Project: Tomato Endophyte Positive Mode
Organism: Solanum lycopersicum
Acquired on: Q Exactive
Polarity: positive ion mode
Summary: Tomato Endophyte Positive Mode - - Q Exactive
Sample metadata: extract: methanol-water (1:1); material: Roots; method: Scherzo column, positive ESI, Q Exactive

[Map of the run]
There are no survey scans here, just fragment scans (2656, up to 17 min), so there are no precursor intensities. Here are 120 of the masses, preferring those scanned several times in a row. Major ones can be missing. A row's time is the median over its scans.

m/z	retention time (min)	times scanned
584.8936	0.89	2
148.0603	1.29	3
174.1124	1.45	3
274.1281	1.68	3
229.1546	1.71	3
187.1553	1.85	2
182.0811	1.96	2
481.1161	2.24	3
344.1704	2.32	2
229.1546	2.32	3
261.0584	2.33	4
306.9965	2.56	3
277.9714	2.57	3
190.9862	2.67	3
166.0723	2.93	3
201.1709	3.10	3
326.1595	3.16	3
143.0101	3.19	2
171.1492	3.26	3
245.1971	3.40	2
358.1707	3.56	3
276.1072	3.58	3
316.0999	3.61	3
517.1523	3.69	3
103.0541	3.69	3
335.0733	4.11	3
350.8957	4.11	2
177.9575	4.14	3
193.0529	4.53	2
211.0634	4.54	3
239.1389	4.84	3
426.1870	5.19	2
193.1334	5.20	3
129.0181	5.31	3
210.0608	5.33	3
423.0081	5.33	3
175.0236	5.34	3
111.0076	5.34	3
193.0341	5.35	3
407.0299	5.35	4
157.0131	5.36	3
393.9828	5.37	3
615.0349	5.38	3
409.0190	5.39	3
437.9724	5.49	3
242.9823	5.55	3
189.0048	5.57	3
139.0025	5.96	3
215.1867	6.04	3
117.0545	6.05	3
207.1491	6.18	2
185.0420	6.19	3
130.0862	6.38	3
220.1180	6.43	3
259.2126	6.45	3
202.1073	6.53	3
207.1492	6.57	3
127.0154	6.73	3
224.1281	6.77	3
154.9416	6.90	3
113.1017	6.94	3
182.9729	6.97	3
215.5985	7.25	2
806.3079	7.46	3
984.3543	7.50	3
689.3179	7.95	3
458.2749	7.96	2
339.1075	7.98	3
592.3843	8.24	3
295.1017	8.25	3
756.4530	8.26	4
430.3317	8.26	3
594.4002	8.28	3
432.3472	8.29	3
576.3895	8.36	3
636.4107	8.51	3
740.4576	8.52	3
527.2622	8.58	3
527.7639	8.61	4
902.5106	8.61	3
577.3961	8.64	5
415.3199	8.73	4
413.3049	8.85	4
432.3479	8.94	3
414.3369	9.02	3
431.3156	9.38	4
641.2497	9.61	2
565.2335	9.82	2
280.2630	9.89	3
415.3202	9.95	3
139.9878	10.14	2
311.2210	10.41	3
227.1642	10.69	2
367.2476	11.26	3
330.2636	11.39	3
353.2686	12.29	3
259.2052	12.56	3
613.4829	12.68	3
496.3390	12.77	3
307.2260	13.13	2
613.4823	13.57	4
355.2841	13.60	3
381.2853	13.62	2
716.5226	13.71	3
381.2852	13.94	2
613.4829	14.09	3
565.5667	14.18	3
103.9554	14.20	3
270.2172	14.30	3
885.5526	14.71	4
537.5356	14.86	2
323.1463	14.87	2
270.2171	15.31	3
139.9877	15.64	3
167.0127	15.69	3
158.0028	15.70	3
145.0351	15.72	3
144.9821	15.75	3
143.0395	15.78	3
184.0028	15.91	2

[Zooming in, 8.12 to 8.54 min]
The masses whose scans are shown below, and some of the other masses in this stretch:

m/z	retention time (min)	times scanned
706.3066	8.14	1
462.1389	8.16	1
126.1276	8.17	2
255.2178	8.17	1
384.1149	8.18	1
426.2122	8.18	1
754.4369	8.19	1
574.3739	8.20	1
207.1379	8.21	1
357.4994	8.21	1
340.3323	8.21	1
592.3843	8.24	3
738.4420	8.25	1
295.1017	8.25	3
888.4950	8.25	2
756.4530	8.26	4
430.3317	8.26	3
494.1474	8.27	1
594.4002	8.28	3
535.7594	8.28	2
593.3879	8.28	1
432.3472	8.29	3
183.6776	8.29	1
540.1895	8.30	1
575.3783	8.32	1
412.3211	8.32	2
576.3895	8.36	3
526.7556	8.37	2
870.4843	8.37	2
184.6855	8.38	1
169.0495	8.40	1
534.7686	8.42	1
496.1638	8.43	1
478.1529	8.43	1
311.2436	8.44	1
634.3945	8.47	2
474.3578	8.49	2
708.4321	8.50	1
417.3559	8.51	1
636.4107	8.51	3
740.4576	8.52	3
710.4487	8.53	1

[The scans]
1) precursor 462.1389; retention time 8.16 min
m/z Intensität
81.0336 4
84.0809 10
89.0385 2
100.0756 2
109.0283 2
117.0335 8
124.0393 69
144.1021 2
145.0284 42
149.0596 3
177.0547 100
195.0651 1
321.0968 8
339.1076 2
Ion formula C22H24NO10+; adduct and structure open. Confidence 0.96. Class: Cinnamic acids and derivatives.
Assigned peaks: 321.0968 C16H17O7+ loss of C6H7NO3; 177.0547 C10H9O3+; 145.0284 C9H5O2+; 124.0393 C6H6NO2+; 117.0335 C8H5O+; 84.0809 C5H10N+; 81.0336 C5H5O+

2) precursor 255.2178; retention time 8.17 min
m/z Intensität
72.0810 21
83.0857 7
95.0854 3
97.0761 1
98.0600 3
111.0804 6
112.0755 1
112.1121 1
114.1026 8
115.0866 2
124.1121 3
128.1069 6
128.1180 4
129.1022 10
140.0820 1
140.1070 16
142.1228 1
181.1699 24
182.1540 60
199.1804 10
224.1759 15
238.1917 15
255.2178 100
Ion formula C13H27N4O+; adduct and structure open. Confidence 0.91.
Assigned peaks: 255.2178 C13H27N4O+ precursor; 238.1917 C13H24N3O+ loss of NH3; 224.1759 C12H22N3O+ loss of CH5N; 199.1804 C11H23N2O+ loss of C2H4N2; 182.1540 C11H20NO+ loss of C2H7N3; 181.1699 C11H21N2+ loss of C2H6N2O; 140.1070 C8H14NO+ loss of C5H13N3; 129.1022 C6H13N2O+ loss of C7H14N2; 128.1180 C6H14N3+ loss of C7H13NO; 128.1069 C7H14NO+ loss of C6H13N3; 124.1121 C8H14N+ loss of C5H13N3O; 114.1026 C5H12N3+ loss of C8H15NO; 111.0804 C7H11O+ loss of C6H16N4; 98.0600 C5H8NO+ loss of C8H19N3; 95.0854 C7H11+ loss of C6H16N4O; 83.0857 C6H11+ loss of C7H16N4O; 72.0810 C4H10N+ loss of C9H17N3O

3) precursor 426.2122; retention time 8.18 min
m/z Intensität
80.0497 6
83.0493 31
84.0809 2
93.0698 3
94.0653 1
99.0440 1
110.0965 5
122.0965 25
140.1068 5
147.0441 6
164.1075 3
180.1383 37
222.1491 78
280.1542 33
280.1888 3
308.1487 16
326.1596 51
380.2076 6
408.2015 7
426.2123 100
C21H32NO8+; most likely C21H31NO8 as [M+H]+. No structure assigned. Confidence 0.87.
Assigned peaks: 426.2123 C21H32NO8+ precursor; 408.2015 C21H30NO7+ loss of H2O; 380.2076 C20H30NO6+ loss of CH2O2; 326.1596 C16H24NO6+ loss of C5H8O2; 308.1487 C16H22NO5+ loss of C5H10O3; 280.1542 C15H22NO4+ loss of C6H10O4; 222.1491 C13H20NO2+; 180.1383 C11H18NO+; 164.1075 C10H14NO+; 147.0441 C9H7O2+; 140.1068 C8H14NO+; 122.0965 C8H12N+; 110.0965 C7H12N+; 93.0698 C7H9+; 83.0493 C5H7O+; 80.0497 C5H6N+

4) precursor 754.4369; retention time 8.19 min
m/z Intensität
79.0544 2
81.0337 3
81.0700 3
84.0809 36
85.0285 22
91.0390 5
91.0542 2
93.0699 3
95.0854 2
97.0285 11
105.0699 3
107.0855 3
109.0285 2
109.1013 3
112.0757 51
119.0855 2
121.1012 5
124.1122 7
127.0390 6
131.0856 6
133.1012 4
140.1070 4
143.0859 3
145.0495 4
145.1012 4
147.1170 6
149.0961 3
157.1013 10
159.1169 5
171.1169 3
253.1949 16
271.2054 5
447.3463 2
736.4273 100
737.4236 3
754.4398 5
C39H64NO13+; most likely C39H63NO13 as [M+H]+. No structure assigned. Confidence 0.99. Class: Steroids and steroid derivatives.
Assigned peaks: 754.4398 C39H64NO13+ precursor; 736.4273 C39H62NO12+ loss of H2O; 271.2054 C19H27O+; 253.1949 C19H25+; 159.1169 C12H15+; 157.1013 C12H13+; 147.1170 C11H15+; 145.1012 C11H13+; 145.0495 C6H9O4+; 131.0856 C10H11+; 127.0390 C6H7O3+; 124.1122 C8H14N+; 121.1012 C9H13+; 112.0757 C6H10NO+; 97.0285 C5H5O2+; 91.0390 C3H7O3+; 85.0285 C4H5O2+; 84.0809 C5H10N+
Candidates for C39H63NO13 [M+H]+, with the chance of each: CC1CNC2(OC3CC4C5CC=C6CC(OC7OC(CO)C(OC8OC(CO)C(O)C(O)C8O)C(O)C7O)CCC6(C)C5CCC4(C)C3C2C)C(O)C1 (in silico) 13%; not listed 87%

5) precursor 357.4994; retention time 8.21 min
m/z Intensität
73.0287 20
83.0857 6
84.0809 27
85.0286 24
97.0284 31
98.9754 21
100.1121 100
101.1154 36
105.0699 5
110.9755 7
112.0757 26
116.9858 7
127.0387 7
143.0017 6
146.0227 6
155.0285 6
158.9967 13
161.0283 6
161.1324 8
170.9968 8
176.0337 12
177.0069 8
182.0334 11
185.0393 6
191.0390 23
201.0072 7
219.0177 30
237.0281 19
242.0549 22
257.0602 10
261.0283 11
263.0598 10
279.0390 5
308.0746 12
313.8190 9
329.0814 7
Small ions: 112.0757 C6H10NO+, 105.0699 C8H9+, 100.1121 C6H14N+, 97.0284 C5H5O2+, 85.0286 C4H5O2+, 84.0809 C5H10N+, 83.0857 C6H11+, 73.0287 C3H5O2+. Possible markers: 84.0809 (lysine or pipecolate immonium).

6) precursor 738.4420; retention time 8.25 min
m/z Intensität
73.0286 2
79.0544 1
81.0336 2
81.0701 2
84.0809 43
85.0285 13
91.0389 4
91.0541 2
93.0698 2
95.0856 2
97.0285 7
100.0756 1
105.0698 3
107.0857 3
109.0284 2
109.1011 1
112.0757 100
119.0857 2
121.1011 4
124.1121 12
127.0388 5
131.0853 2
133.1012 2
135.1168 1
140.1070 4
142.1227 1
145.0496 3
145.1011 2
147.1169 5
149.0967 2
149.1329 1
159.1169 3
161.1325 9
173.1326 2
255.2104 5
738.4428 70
Ion formula C39H64NO12+; adduct and structure open. Confidence 0.91. Class: Steroids and steroid derivatives. This scan alone may not settle the call.
Assigned peaks: 738.4428 C39H64NO12+ precursor; 255.2104 C19H27+; 161.1325 C12H17+; 147.1169 C11H15+; 127.0388 C6H7O3+; 124.1121 C8H14N+; 112.0757 C6H10NO+; 97.0285 C5H5O2+; 85.0285 C4H5O2+; 84.0809 C5H10N+

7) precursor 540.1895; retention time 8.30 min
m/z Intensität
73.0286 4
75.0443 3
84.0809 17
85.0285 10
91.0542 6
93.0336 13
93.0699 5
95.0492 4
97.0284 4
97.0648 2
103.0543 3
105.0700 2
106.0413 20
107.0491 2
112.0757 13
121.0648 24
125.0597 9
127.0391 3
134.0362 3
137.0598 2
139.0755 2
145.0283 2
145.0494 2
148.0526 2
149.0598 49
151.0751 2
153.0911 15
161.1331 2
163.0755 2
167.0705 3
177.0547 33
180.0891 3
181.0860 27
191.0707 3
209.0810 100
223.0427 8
Small ions: 125.0597 C7H9O2+, 121.0648 C8H9O+, 112.0757 C6H10NO+, 93.0699 C7H9+, 93.0336 C6H5O+, 91.0542 C7H7+, 85.0285 C4H5O2+, 84.0809 C5H10N+. Possible markers: 84.0809 (lysine or pipecolate immonium). Candidate ion formulas, none certain: C21H34NO15+, score 0.41.

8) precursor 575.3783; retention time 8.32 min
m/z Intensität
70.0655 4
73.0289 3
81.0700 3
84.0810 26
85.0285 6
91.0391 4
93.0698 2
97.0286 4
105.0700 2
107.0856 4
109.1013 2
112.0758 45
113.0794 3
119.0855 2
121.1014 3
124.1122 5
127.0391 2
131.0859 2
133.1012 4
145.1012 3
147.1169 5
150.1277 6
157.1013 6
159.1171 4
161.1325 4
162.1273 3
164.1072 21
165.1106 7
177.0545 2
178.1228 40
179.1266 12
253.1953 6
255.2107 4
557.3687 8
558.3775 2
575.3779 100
Neutral losses: H2O to 557.3687. Small ions: 164.1072 C10H14NO+, 162.1273 C11H16N+, 161.1325 C12H17+, 159.1171 C12H15+, 157.1013 C12H13+, 150.1277 C10H16N+, 147.1169 C11H15+, 145.1012 C11H13+, 133.1012 C10H13+, 131.0859 C10H11+, 124.1122 C8H14N+, 121.1014 C9H13+, 112.0758 C6H10NO+, 107.0856 C8H11+, 105.0700 C8H9+, 97.0286 C5H5O2+, 91.0391 C3H7O3+, 85.0285 C4H5O2+, 84.0810 C5H10N+, 81.0700 C6H9+, 73.0289 C3H5O2+, 70.0655 C4H8N+. Possible markers: 84.0810 (lysine or pipecolate immonium). Candidate ion formulas, none certain: C31H51N4O6+, score 0.17.

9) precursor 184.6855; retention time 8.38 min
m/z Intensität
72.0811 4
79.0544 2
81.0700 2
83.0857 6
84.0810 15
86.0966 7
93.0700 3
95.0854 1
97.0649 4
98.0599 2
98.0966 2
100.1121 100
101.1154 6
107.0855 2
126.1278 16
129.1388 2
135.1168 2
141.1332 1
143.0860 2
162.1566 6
No annotation.

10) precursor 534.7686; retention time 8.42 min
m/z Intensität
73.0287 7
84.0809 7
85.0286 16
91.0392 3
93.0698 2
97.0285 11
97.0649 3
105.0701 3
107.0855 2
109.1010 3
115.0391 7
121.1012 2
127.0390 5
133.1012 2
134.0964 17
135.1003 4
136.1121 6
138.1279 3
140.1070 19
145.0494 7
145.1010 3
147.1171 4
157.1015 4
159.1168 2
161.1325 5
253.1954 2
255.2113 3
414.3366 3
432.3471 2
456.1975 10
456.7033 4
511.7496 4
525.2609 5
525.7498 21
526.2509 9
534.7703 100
Small ions: 161.1325 C12H17+, 159.1168 C12H15+, 157.1015 C12H13+, 147.1171 C11H15+, 145.1010 C11H13+, 140.1070 C8H14NO+, 138.1279 C9H16N+, 136.1121 C9H14N+, 134.0964 C9H12N+, 133.1012 C10H13+, 127.0390 C6H7O3+, 121.1012 C9H13+, 115.0391 C5H7O3+, 109.1010 C8H13+, 107.0855 C8H11+, 105.0701 C8H9+, 97.0649 C6H9O+, 97.0285 C5H5O2+, 93.0698 C7H9+, 91.0392 C3H7O3+, 85.0286 C4H5O2+, 84.0809 C5H10N+, 73.0287 C3H5O2+. Possible markers: 84.0809 (lysine or pipecolate immonium).

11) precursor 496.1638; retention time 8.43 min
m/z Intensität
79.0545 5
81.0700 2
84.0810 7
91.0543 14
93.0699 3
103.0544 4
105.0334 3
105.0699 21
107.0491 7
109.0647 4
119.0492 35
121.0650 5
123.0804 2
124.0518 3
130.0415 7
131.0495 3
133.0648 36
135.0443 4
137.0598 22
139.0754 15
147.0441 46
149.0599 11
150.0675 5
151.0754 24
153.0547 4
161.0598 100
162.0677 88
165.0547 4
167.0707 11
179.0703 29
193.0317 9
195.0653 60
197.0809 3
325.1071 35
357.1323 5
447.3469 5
Candidate ion formulas, none certain: C23H30NO9S+, score 0.57. Under C23H30NO9S+: fragment formulas: 357.1323 C20H21O6+, 325.1071 C19H17O5+, 195.0653 C10H11O4+, 193.0317 C10H9O2S+, 179.0703 C10H11O3+, 167.0707 C9H11O3+, 161.0598 C10H9O2+, 151.0754 C9H11O2+, 149.0599 C9H9O2+, 147.0441 C9H7O2+, 139.0754 C8H11O2+, 137.0598 C8H9O2+, 135.0443 C8H7O2+, 133.0648 C9H9O+, 121.0650 C8H9O+, 119.0492 C8H7O+, 107.0491 C7H7O+, 105.0699 C8H9+, 91.0543 C7H7+, 79.0545 C6H7+.

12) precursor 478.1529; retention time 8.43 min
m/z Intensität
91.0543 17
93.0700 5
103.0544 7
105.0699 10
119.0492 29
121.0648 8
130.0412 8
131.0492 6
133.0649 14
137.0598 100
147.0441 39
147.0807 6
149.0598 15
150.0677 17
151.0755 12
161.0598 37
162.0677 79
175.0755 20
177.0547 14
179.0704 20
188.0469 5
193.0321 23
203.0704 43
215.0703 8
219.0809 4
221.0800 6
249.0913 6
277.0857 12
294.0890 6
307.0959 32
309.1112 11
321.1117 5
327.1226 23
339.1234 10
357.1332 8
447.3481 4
Reads as calcium adduct ion (CaC17H32N3O8S+). Confidence 0.52.

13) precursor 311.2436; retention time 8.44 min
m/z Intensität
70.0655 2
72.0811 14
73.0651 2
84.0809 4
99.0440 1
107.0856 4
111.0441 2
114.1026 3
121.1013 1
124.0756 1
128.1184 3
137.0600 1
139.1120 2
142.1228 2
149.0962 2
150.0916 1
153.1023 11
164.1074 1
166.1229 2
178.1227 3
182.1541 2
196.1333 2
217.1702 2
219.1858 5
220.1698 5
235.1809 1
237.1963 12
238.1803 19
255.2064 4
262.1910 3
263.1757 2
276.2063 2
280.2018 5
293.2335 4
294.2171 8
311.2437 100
C16H31N4O2+; most likely C16H30N4O2 as [M+H]+. No structure assigned. This scan alone may not settle the call. Confidence 0.72.
Assigned peaks: 311.2437 C16H31N4O2+ precursor; 294.2171 C16H28N3O2+ loss of NH3; 293.2335 C16H29N4O+ loss of H2O; 280.2018 C15H26N3O2+ loss of CH5N; 276.2063 C16H26N3O+ loss of H2O + NH3; 262.1910 C15H24N3O+; 255.2064 C14H27N2O2+ loss of C2H4N2; 238.1803 C14H24NO2+ loss of C2H7N3; 237.1963 C14H25N2O+ loss of C2H6N2O; 235.1809 C14H23N2O+ loss of C2H8N2O; 220.1698 C14H22NO+ loss of C2H9N3O; 219.1858 C14H23N2+ loss of C2H8N2O2; 217.1702 C14H21N2+; 196.1333 C11H18NO2+ loss of C5H13N3; 182.1541 C11H20NO+ loss of C5H11N3O; 178.1227 C11H16NO+ loss of C5H15N3O; 166.1229 C10H16NO+ loss of C6H15N3O; 164.1074 C10H14NO+ loss of C6H17N3O; 153.1023 C8H13N2O+ loss of C8H18N2O; 150.0916 C9H12NO+ loss of C7H19N3O; 149.0962 C10H13O+ loss of C6H18N4O; 142.1228 C8H16NO+ loss of C8H15N3O; 139.1120 C9H15O+ loss of C7H16N4O; 137.0600 C8H9O2+ loss of C8H22N4; 128.1184 C6H14N3+ loss of C10H17NO2; 124.0756 C7H10NO+ loss of C9H21N3O; 121.1013 C9H13+ loss of C7H18N4O2; 114.1026 C5H12N3+ loss of C11H19NO2; 111.0441 C6H7O2+; 107.0856 C8H11+; 99.0440 C5H7O2+; 84.0809 C5H10N+; 73.0651 C4H9O+; 72.0811 C4H10N+; 70.0655 C4H8N+

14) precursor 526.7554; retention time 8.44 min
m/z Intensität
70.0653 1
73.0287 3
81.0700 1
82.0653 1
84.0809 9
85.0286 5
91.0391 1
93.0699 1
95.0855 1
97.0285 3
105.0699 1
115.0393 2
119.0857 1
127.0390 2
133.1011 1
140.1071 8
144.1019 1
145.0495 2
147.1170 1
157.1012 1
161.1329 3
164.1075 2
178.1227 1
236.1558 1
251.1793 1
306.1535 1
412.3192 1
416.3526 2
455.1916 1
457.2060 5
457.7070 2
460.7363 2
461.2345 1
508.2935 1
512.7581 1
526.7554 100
Small ions: 164.1075 C10H14NO+, 161.1329 C12H17+, 157.1012 C12H13+, 147.1170 C11H15+, 144.1019 C7H14NO2+, 140.1071 C8H14NO+, 133.1011 C10H13+, 127.0390 C6H7O3+, 119.0857 C9H11+, 115.0393 C5H7O3+, 105.0699 C8H9+, 97.0285 C5H5O2+, 95.0855 C7H11+, 93.0699 C7H9+, 91.0391 C3H7O3+, 85.0286 C4H5O2+, 84.0809 C5H10N+, 82.0653 C5H8N+, 81.0700 C6H9+, 73.0287 C3H5O2+, 70.0653 C4H8N+. Possible markers: 84.0809 (lysine or pipecolate immonium), 70.0653 (proline immonium).

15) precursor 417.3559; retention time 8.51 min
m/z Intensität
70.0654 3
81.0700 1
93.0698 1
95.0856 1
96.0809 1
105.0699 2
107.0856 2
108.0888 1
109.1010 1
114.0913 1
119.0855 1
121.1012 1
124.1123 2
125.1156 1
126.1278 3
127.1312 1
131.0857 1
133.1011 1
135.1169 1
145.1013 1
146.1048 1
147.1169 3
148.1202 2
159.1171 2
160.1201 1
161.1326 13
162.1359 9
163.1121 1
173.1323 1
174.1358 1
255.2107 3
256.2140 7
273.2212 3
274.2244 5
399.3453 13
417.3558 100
[M+H]+ of C27H45NO2; best candidate, uncertain: Tomatidine, CC1CCC2(NC1)OC1CC3C4CCC5CC(O)CCC5(C)C4CCC3(C)C1C2C. What was isolated is the M+1 isotope of that ion. Confidence 0.53.

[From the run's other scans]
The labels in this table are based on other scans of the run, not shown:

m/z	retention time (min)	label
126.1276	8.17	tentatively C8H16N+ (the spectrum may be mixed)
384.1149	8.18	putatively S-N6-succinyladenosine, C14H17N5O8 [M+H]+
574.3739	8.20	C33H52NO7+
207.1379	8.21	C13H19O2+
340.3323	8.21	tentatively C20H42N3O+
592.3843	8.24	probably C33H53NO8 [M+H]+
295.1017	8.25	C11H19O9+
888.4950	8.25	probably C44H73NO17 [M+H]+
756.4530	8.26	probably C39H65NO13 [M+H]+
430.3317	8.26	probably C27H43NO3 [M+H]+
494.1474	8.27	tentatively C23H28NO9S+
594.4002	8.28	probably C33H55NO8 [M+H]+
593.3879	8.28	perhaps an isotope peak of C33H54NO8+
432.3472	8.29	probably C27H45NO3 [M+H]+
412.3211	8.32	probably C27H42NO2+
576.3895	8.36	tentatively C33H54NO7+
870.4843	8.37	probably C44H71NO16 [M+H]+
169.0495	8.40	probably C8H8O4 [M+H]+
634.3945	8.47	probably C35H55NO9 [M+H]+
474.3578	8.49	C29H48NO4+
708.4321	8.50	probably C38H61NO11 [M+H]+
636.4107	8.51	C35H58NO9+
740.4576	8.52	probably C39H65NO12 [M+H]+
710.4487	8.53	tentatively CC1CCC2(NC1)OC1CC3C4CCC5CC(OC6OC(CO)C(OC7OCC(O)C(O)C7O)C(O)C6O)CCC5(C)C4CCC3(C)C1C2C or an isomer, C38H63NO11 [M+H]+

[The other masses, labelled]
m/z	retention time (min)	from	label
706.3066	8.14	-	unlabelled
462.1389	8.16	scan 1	C22H24NO10+
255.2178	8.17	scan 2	C13H27N4O+
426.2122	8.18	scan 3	probably C21H31NO8 [M+H]+
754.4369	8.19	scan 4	probably C39H63NO13 [M+H]+
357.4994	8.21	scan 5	unlabelled
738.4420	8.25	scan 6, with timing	probably [M+H-H2O]+ of the molecule that gives 756.4530 (C39H65NO13)
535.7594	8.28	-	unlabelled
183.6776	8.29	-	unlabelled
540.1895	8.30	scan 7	unlabelled
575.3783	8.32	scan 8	unlabelled
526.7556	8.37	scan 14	unlabelled
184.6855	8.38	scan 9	unlabelled
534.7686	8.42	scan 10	unlabelled
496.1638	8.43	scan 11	unlabelled
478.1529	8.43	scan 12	probably a calcium adduct ion
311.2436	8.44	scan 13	probably C16H30N4O2 [M+H]+
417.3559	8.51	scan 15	perhaps an isotope peak of C27H46NO2+

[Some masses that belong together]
- At 8.26 min, 2 masses probably come from one molecule, C39H65NO13: 756.4530 [M+H]+ and 738.4420 [M+H-H2O]+.